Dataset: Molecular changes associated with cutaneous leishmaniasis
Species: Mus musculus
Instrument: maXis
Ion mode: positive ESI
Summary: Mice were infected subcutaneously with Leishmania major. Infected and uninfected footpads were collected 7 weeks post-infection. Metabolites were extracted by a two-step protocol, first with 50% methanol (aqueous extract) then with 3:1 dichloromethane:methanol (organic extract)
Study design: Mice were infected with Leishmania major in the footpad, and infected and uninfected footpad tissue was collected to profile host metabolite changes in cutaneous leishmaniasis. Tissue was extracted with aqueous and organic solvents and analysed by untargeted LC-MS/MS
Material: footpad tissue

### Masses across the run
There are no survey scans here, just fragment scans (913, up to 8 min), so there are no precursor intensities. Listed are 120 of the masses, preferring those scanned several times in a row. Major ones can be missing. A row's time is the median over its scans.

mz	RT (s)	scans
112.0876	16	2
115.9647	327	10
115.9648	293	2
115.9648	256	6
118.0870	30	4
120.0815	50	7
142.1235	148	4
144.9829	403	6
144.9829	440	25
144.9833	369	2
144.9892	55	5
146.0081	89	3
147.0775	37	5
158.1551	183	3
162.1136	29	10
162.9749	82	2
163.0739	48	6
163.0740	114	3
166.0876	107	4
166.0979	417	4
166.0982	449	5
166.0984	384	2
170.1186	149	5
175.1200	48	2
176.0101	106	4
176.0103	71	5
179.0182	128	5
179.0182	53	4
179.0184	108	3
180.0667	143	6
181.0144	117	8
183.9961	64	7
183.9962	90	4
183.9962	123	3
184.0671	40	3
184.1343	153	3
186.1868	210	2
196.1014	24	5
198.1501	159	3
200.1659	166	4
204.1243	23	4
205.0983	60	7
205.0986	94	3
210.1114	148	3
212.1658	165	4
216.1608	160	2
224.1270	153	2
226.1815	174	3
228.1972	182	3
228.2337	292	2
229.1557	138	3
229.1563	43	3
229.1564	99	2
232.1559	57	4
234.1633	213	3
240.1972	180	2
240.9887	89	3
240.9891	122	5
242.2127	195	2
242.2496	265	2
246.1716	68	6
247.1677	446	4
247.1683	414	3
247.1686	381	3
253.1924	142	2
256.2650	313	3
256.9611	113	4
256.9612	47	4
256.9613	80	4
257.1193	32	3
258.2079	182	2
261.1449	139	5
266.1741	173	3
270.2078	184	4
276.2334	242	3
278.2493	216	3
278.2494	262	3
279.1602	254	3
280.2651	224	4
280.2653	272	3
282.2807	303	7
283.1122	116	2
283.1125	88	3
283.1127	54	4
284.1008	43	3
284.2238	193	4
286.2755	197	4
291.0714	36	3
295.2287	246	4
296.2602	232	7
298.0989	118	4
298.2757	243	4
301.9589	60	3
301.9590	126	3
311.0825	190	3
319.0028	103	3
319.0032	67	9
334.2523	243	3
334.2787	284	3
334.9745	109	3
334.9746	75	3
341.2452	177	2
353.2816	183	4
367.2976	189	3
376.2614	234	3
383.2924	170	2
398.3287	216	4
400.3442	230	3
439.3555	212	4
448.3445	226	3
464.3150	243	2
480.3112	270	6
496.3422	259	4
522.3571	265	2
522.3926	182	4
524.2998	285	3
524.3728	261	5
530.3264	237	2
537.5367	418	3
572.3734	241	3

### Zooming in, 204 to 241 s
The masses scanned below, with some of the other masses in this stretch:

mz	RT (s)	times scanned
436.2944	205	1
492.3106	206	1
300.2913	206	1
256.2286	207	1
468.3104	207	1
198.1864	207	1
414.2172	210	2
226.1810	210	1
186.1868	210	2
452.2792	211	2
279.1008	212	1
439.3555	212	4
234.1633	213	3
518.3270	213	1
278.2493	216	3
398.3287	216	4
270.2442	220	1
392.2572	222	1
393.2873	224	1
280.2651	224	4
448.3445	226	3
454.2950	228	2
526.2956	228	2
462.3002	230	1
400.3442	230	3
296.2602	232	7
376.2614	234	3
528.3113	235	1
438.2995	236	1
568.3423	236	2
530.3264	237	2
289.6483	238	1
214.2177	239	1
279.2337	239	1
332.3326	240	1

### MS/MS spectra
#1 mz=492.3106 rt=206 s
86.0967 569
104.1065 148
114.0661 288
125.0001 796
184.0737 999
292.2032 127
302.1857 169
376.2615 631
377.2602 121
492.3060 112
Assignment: LPC 16:2, C24H46NO7P, [M+H]+; lysophosphatidylcholine by its class-specific fragments.
Assigned peaks:
- m/z 86.0967 C5H12N+
- m/z 104.1065 C5H14NO+
- m/z 125.0001 C2H6O4P+
- m/z 184.0737 C5H15NO4P+
- m/z 292.2032 C14H31NO3P+
- m/z 302.1857 C15H29NO3P+
- m/z 376.2615 C19H39NO4P+
- m/z 492.3060 C24H47NO7P+ precursor

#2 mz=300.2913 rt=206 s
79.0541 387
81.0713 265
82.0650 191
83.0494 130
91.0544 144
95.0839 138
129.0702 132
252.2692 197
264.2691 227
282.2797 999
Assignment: Ion formula C18H38NO2+; adduct and structure open.
Assigned peaks:
- m/z 79.0541 C6H7+
- m/z 81.0713 C6H9+
- m/z 82.0650 C5H8N+
- m/z 83.0494 C5H7O+
- m/z 91.0544 C7H7+
- m/z 252.2692 C17H34N+ loss of CH4O2
- m/z 264.2691 C18H34N+ loss of 2 H2O
- m/z 282.2797 C18H36NO+ loss of H2O

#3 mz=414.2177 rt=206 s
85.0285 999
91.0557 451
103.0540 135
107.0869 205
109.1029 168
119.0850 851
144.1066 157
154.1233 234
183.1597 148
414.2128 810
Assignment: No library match. No formula scored well. Low-mass fragments fit 109.1029 C8H13+, 107.0869 C8H11+.

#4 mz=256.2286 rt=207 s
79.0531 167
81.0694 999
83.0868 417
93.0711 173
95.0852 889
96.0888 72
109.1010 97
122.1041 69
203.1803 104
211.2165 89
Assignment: Ion C15H30NO2+, likely [M+NH4]+ of C15H26O2; structure open.
Assigned peaks:
- m/z 79.0531 C6H7+
- m/z 81.0694 C6H9+
- m/z 83.0868 C6H11+
- m/z 93.0711 C7H9+
- m/z 95.0852 C7H11+
- m/z 109.1010 C8H13+
- m/z 203.1803 C15H23+ loss of 2 H2O + NH3

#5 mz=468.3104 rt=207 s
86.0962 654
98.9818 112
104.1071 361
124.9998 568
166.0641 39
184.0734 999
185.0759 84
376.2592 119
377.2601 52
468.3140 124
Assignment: Level 3: LPC 14:0 | C22H46NO7P | [M+H]+.
Assigned peaks:
- m/z 86.0962 C5H12N+
- m/z 104.1071 C5H14NO+
- m/z 124.9998 C2H6O4P+
- m/z 184.0734 C5H15NO4P+
- m/z 376.2592 C19H39NO4P+ loss of C3H8O3
- m/z 468.3140 C22H47NO7P+ precursor

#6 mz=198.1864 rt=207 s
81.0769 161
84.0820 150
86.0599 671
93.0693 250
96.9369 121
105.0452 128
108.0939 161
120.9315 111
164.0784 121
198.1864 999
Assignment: Ion C12H24NO+, likely [M+H]+ of C12H23NO; structure open.
Chance of each structure for C12H23NO [M+H]+:
- N-octylbut-2-enamide, CC=CC(=O)NCCCCCCCC, p=0.34
- not listed, p=0.66
Assigned peaks:
- m/z 84.0820 C5H10N+
- m/z 86.0599 C4H8NO+
- m/z 93.0693 C7H9+
- m/z 198.1864 C12H24NO+ precursor

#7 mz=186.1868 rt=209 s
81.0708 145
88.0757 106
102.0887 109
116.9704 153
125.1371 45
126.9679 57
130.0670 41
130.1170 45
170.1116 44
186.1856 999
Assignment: Tentative composition C11H24NO+. This scan alone may not settle the call.

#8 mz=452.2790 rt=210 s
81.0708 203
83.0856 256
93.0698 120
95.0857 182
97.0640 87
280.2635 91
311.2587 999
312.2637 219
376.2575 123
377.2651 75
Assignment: lysophosphatidylethanolamine; LPE 16:1; C21H42NO7P; [M+H]+.
Assigned peaks:
- m/z 81.0708 C6H9+
- m/z 83.0856 C6H11+
- m/z 93.0698 C7H9+
- m/z 95.0857 C7H11+
- m/z 97.0640 C6H9O+
- m/z 280.2635 C18H34NO+
- m/z 311.2587 C19H35O3+

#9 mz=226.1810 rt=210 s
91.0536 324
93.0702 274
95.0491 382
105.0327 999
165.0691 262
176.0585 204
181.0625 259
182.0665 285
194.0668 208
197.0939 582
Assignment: Tentative composition C13H24NO2+. Some main peaks are unassigned, so the spectrum may be mixed.

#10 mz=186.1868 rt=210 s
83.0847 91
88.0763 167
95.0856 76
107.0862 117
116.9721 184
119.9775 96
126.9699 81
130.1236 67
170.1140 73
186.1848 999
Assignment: Ion formula C11H24NO+; adduct and structure open. This scan alone may not settle the call.

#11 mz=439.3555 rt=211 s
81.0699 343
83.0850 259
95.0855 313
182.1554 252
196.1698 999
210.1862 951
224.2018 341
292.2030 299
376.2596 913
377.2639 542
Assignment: Tentative composition C25H47N2O4+. Another ion of the same compound would help confirm this.
Assigned peaks:
- m/z 81.0699 C6H9+
- m/z 83.0850 C6H11+
- m/z 95.0855 C7H11+
- m/z 182.1554 C11H20NO+
- m/z 196.1698 C12H22NO+
- m/z 210.1862 C13H24NO+
- m/z 224.2018 C14H26NO+

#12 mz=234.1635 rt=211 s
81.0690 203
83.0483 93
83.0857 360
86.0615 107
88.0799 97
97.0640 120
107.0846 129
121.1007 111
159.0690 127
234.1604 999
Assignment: [M+H]+ of C12H24ClNO; a weak lead is 12-chlorododecanamide, NC(=O)CCCCCCCCCCCCl or something close to it. This scan alone may not settle the call.
Assigned peaks:
- m/z 81.0690 C6H9+
- m/z 83.0483 C5H7O+
- m/z 83.0857 C6H11+
- m/z 86.0615 C4H8NO+
- m/z 97.0640 C6H9O+
- m/z 107.0846 C8H11+
- m/z 121.1007 C9H13+
- m/z 234.1604 C12H25ClNO+ precursor

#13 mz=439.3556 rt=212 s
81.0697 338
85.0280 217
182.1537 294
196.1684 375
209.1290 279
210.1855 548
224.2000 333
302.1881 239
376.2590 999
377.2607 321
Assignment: Tentative composition C25H47N2O4+. Another ion of the same compound would help confirm this.
Assigned peaks:
- m/z 81.0697 C6H9+
- m/z 85.0280 C4H5O2+
- m/z 182.1537 C11H20NO+
- m/z 196.1684 C12H22NO+
- m/z 209.1290 C11H17N2O2+
- m/z 210.1855 C13H24NO+
- m/z 224.2000 C14H26NO+

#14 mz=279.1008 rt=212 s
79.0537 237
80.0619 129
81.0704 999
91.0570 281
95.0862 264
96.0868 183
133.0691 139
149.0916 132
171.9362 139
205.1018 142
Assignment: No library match. No formula scored well. Low-mass fragments fit 95.0862 C7H11+, 81.0704 C6H9+.

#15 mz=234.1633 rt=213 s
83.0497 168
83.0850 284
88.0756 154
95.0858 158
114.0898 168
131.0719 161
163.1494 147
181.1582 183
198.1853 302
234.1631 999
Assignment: Tentative composition C12H25ClNO+. This scan alone may not settle the call.

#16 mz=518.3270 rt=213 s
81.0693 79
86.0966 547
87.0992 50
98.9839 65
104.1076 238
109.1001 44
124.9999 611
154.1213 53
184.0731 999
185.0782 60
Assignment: Ion C26H49NO7P+, likely [M+H]+ of C26H48NO7P; structure open. Likely class: Glycerophospholipids.
Assigned peaks:
- m/z 81.0693 C6H9+
- m/z 86.0966 C5H12N+
- m/z 98.9839 H4O4P+
- m/z 104.1076 C5H14NO+
- m/z 109.1001 C8H13+
- m/z 124.9999 C2H6O4P+
- m/z 154.1213 C9H16NO+
- m/z 184.0731 C5H15NO4P+

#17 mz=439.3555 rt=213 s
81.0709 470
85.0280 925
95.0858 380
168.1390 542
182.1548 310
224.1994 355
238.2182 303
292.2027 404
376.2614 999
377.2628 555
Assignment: Tentative composition C25H47N2O4+. Another ion of the same compound would help confirm this.
Assigned peaks:
- m/z 81.0709 C6H9+
- m/z 85.0280 C4H5O2+
- m/z 95.0858 C7H11+
- m/z 168.1390 C10H18NO+
- m/z 182.1548 C11H20NO+
- m/z 224.1994 C14H26NO+
- m/z 238.2182 C15H28NO+

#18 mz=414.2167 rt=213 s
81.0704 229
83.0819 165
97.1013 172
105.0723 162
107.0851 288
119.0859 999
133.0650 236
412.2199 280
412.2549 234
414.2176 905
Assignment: Tentative composition C20H32NO8+. The call may need more than this one scan.
Assigned peaks:
- m/z 81.0704 C6H9+
- m/z 97.1013 C7H13+
- m/z 107.0851 C8H11+
- m/z 119.0859 C9H11+
- m/z 133.0650 C9H9O+
- m/z 414.2176 C20H32NO8+ precursor

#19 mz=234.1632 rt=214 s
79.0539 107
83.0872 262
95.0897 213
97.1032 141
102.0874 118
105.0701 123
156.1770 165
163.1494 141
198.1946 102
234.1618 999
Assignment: Tentative composition C12H25ClNO+. This scan alone may not settle the call.

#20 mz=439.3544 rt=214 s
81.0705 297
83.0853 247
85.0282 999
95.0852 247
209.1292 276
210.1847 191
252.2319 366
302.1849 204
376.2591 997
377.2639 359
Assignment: Tentative composition C25H47N2O4+. Another ion of the same compound would help confirm this.
Assigned peaks:
- m/z 81.0705 C6H9+
- m/z 83.0853 C6H11+
- m/z 85.0282 C4H5O2+
- m/z 95.0852 C7H11+
- m/z 209.1292 C11H17N2O2+
- m/z 210.1847 C13H24NO+
- m/z 252.2319 C16H30NO+

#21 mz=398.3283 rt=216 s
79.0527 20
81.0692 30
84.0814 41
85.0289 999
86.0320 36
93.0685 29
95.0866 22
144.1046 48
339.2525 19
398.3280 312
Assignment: Tentative composition C23H44NO4+.
Assigned peaks:
- m/z 84.0814 C5H10N+
- m/z 85.0289 C4H5O2+
- m/z 398.3280 C23H44NO4+ precursor

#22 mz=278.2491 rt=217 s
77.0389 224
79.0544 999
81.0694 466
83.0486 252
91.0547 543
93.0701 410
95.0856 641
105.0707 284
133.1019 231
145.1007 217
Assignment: Tentative composition C18H32NO+.
Assigned peaks:
- m/z 77.0389 C6H5+
- m/z 79.0544 C6H7+
- m/z 81.0694 C6H9+
- m/z 83.0486 C5H7O+
- m/z 91.0547 C7H7+
- m/z 93.0701 C7H9+
- m/z 95.0856 C7H11+
- m/z 105.0707 C8H9+
- m/z 133.1019 C10H13+
- m/z 145.1007 C11H13+

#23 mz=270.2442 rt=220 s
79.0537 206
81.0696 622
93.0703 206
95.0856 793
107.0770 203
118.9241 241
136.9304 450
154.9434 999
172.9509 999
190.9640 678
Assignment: Tentative composition C16H32NO2+. Some main peaks are unassigned, so the spectrum may be mixed.

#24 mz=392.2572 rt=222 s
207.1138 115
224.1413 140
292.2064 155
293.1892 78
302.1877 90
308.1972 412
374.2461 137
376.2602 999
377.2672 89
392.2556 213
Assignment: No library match. Tentative formulas, best first: C21H34N3O4+ 0.68. If right, neutral C21H33N3O4, [M+H]+. If C21H34N3O4+: assigned ions: 374.2461 C21H32N3O3+, 308.1972 C16H26N3O3+, 302.1877 C17H24N3O2+, 207.1138 C11H15N2O2+. Neutral losses: H2O to 374.2461.

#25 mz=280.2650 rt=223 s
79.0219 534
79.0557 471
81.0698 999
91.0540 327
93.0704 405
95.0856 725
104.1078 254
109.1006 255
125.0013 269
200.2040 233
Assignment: Tentative composition C18H34NO+.
Assigned peaks:
- m/z 79.0557 C6H7+
- m/z 81.0698 C6H9+
- m/z 91.0540 C7H7+
- m/z 93.0704 C7H9+
- m/z 95.0856 C7H11+
- m/z 104.1078 C5H14NO+
- m/z 109.1006 C8H13+

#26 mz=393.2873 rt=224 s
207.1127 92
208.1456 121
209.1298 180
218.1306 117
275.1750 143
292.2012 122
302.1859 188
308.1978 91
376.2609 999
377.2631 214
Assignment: Tentatively CC(C)(C)C(=O)Nc1cc(NC(=O)C(C)(C)C)cc(NC(=O)C(C)(C)C)c1 (C21H33N3O3, [M+NH4]+). Likely class: Benzene and substituted derivatives.
Chance of each structure for C21H33N3O3 [M+NH4]+:
- CC(C)(C)C(=O)Nc1cc(NC(=O)C(C)(C)C)cc(NC(=O)C(C)(C)C)c1, p=0.63
- N-[3,5-bis(2-methylbutanoylamino)phenyl]-2-methylbutanamide, CCC(C)C(=O)Nc1cc(NC(=O)C(C)CC)cc(NC(=O)C(C)CC)c1, p=0.05
- not listed, p=0.32
Assigned peaks:
- m/z 207.1127 C11H15N2O2+
- m/z 208.1456 C11H18N3O+
- m/z 209.1298 C11H17N2O2+
- m/z 275.1750 C16H23N2O2+
- m/z 292.2012 C16H26N3O2+
- m/z 308.1978 C16H26N3O3+ loss of C5H11N
- m/z 376.2609 C21H34N3O3+ loss of NH3

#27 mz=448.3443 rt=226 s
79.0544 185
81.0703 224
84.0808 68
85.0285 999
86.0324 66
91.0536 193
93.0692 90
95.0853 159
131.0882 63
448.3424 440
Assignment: C27H45NO4, [M+H]+: CAR 20:4 or an isomer (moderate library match). (acylcarnitine).
Assigned peaks:
- m/z 79.0544 C6H7+
- m/z 81.0703 C6H9+
- m/z 84.0808 C5H10N+
- m/z 85.0285 C4H5O2+
- m/z 91.0536 C7H7+
- m/z 93.0692 C7H9+
- m/z 95.0853 C7H11+

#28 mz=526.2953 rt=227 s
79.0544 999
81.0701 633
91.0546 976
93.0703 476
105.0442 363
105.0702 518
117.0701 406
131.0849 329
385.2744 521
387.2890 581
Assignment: Ion formula C27H45NO7P+; adduct and structure open. Likely class: Glycerophospholipids.
Assigned peaks:
- m/z 79.0544 C6H7+
- m/z 81.0701 C6H9+
- m/z 91.0546 C7H7+
- m/z 93.0703 C7H9+
- m/z 105.0702 C8H9+
- m/z 117.0701 C9H9+
- m/z 131.0849 C10H11+
- m/z 385.2744 C25H37O3+
- m/z 387.2890 C25H39O3+

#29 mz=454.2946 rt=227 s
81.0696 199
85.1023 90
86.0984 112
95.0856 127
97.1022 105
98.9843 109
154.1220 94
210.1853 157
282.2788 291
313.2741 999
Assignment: lysophosphatidylethanolamine; LPE 16:0; C21H44NO7P; [M+H]+.
Assigned peaks:
- m/z 81.0696 C6H9+
- m/z 85.1023 C6H13+
- m/z 95.0856 C7H11+
- m/z 97.1022 C7H13+
- m/z 98.9843 H4O4P+
- m/z 154.1220 C9H16NO+
- m/z 210.1853 C13H24NO+
- m/z 282.2788 C18H36NO+
- m/z 313.2741 C19H37O3+

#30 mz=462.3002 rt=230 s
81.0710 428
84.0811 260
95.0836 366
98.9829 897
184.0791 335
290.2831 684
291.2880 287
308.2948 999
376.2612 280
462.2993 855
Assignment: Tentative composition C23H45NO6P+.
Assigned peaks:
- m/z 81.0710 C6H9+
- m/z 84.0811 C5H10N+
- m/z 98.9829 H4O4P+
- m/z 290.2831 C20H36N+
- m/z 308.2948 C20H38NO+
- m/z 376.2612 C19H39NO4P+ loss of C4H6O2
- m/z 462.2993 C23H45NO6P+ precursor

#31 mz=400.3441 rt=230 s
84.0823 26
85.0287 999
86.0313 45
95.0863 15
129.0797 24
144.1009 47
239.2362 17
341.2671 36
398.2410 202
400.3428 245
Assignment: Ion formula C23H46NO4+; adduct and structure open. Likely class: Fatty Acyls.
Assigned peaks:
- m/z 85.0287 C4H5O2+
- m/z 144.1009 C7H14NO2+
- m/z 400.3428 C23H46NO4+ precursor

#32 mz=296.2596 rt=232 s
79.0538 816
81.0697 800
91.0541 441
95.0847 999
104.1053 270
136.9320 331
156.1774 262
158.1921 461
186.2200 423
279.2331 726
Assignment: Tentative composition C18H34NO2+.
Assigned peaks:
- m/z 79.0538 C6H7+
- m/z 81.0697 C6H9+
- m/z 91.0541 C7H7+
- m/z 95.0847 C7H11+
- m/z 158.1921 C10H24N+
- m/z 186.2200 C12H28N+
- m/z 279.2331 C18H31O2+ loss of NH3

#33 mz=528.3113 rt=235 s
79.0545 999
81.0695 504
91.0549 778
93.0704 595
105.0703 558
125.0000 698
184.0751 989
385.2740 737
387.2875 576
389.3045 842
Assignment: Tentative composition C27H47NO7P+. The call may need more than this one scan.
Assigned peaks:
- m/z 79.0545 C6H7+
- m/z 81.0695 C6H9+
- m/z 91.0549 C7H7+
- m/z 93.0704 C7H9+
- m/z 105.0703 C8H9+
- m/z 125.0000 C2H6O4P+
- m/z 387.2875 C25H39O3+
- m/z 389.3045 C25H41O3+

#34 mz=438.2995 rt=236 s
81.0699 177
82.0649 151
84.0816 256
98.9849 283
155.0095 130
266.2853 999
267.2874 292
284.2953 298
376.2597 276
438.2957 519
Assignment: Likely the lipid LPE O-16:1 (C21H44NO6P, [M+H]+).
Assigned peaks:
- m/z 81.0699 C6H9+
- m/z 82.0649 C5H8N+
- m/z 84.0816 C5H10N+
- m/z 98.9849 H4O4P+
- m/z 155.0095 C3H8O5P+
- m/z 266.2853 C18H36N+
- m/z 284.2953 C18H38NO+
- m/z 376.2597 C19H39NO4P+ loss of C2H6O2
- m/z 438.2957 C21H45NO6P+ precursor

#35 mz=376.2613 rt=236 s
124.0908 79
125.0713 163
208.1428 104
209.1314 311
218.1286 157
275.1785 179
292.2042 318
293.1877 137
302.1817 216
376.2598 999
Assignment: Tentatively CC(C)(C)C(=O)Nc1cc(NC(=O)C(C)(C)C)cc(NC(=O)C(C)(C)C)c1 (C21H33N3O3, [M+H]+). Likely class: Benzene and substituted derivatives.
Chance of each structure for C21H33N3O3 [M+H]+:
- CC(C)(C)C(=O)Nc1cc(NC(=O)C(C)(C)C)cc(NC(=O)C(C)(C)C)c1, p=0.66
- not listed, p=0.34
Assigned peaks:
- m/z 125.0713 C6H9N2O+
- m/z 208.1428 C11H18N3O+
- m/z 218.1286 C12H16N3O+
- m/z 275.1785 C16H23N2O2+
- m/z 376.2598 C21H34N3O3+ precursor

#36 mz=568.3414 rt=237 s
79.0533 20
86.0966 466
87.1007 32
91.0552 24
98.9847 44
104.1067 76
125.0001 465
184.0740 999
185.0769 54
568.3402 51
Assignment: lysophosphatidylcholine; LPC 22:6; C30H50NO7P; [M+H]+.
Assigned peaks:
- m/z 86.0966 C5H12N+
- m/z 98.9847 H4O4P+
- m/z 104.1067 C5H14NO+
- m/z 125.0001 C2H6O4P+
- m/z 184.0740 C5H15NO4P+
- m/z 568.3402 C30H51NO7P+ precursor

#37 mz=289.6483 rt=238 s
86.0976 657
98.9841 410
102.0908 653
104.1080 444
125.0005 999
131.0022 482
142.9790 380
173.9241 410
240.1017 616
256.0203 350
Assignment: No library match. No formula scored well. Low-mass fragments fit 86.0976 C5H12N+. Possible markers: 86.0976 (leucine or isoleucine immonium).

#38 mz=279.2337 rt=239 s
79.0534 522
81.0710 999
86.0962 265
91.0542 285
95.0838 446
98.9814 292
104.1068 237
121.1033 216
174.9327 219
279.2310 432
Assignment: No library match. No formula scored well. Low-mass fragments fit 81.0710 C6H9+.

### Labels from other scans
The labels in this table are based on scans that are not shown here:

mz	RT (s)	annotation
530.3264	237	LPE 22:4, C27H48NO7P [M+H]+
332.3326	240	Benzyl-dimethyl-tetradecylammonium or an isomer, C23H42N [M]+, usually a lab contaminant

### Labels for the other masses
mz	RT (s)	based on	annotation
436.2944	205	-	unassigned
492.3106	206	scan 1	LPC 16:2, C24H46NO7P [M+H]+
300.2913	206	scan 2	C18H38NO2+
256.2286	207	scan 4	probably C15H26O2 [M+NH4]+
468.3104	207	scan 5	LPC 14:0, C22H46NO7P [M+H]+
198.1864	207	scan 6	probably C12H23NO [M+H]+
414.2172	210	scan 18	tentatively C20H32NO8+
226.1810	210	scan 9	tentatively C13H24NO2+ (the spectrum may be mixed)
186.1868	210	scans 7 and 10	tentatively C11H24NO+
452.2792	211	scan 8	LPE 16:1, C21H42NO7P [M+H]+
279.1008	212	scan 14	unassigned
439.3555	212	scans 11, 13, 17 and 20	tentatively C25H47N2O4+
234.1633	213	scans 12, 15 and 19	tentatively 12-chlorododecanamide or an isomer, C12H24ClNO [M+H]+
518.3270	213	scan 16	probably C26H48NO7P [M+H]+
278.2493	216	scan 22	tentatively C18H32NO+
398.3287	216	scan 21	tentatively C23H44NO4+
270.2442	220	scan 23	tentatively C16H32NO2+ (the spectrum may be mixed)
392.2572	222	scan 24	unassigned
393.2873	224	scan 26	tentatively CC(C)(C)C(=O)Nc1cc(NC(=O)C(C)(C)C)cc(NC(=O)C(C)(C)C)c1, C21H33N3O3 [M+NH4]+, usually a lab contaminant
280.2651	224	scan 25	tentatively C18H34NO+
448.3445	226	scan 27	tentatively CAR 20:4 or an isomer, C27H45NO4 [M+H]+
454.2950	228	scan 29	LPE 16:0, C21H44NO7P [M+H]+
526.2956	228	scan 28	C27H45NO7P+
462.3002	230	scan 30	tentatively C23H45NO6P+
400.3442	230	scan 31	C23H46NO4+
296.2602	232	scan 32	tentatively C18H34NO2+
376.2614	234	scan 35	tentatively CC(C)(C)C(=O)Nc1cc(NC(=O)C(C)(C)C)cc(NC(=O)C(C)(C)C)c1, C21H33N3O3 [M+H]+, usually a lab contaminant
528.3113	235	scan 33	tentatively C27H47NO7P+
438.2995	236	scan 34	likely LPE O-16:1, C21H44NO6P [M+H]+
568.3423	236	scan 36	LPC 22:6, C30H50NO7P [M+H]+
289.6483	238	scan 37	unassigned
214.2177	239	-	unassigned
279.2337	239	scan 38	unassigned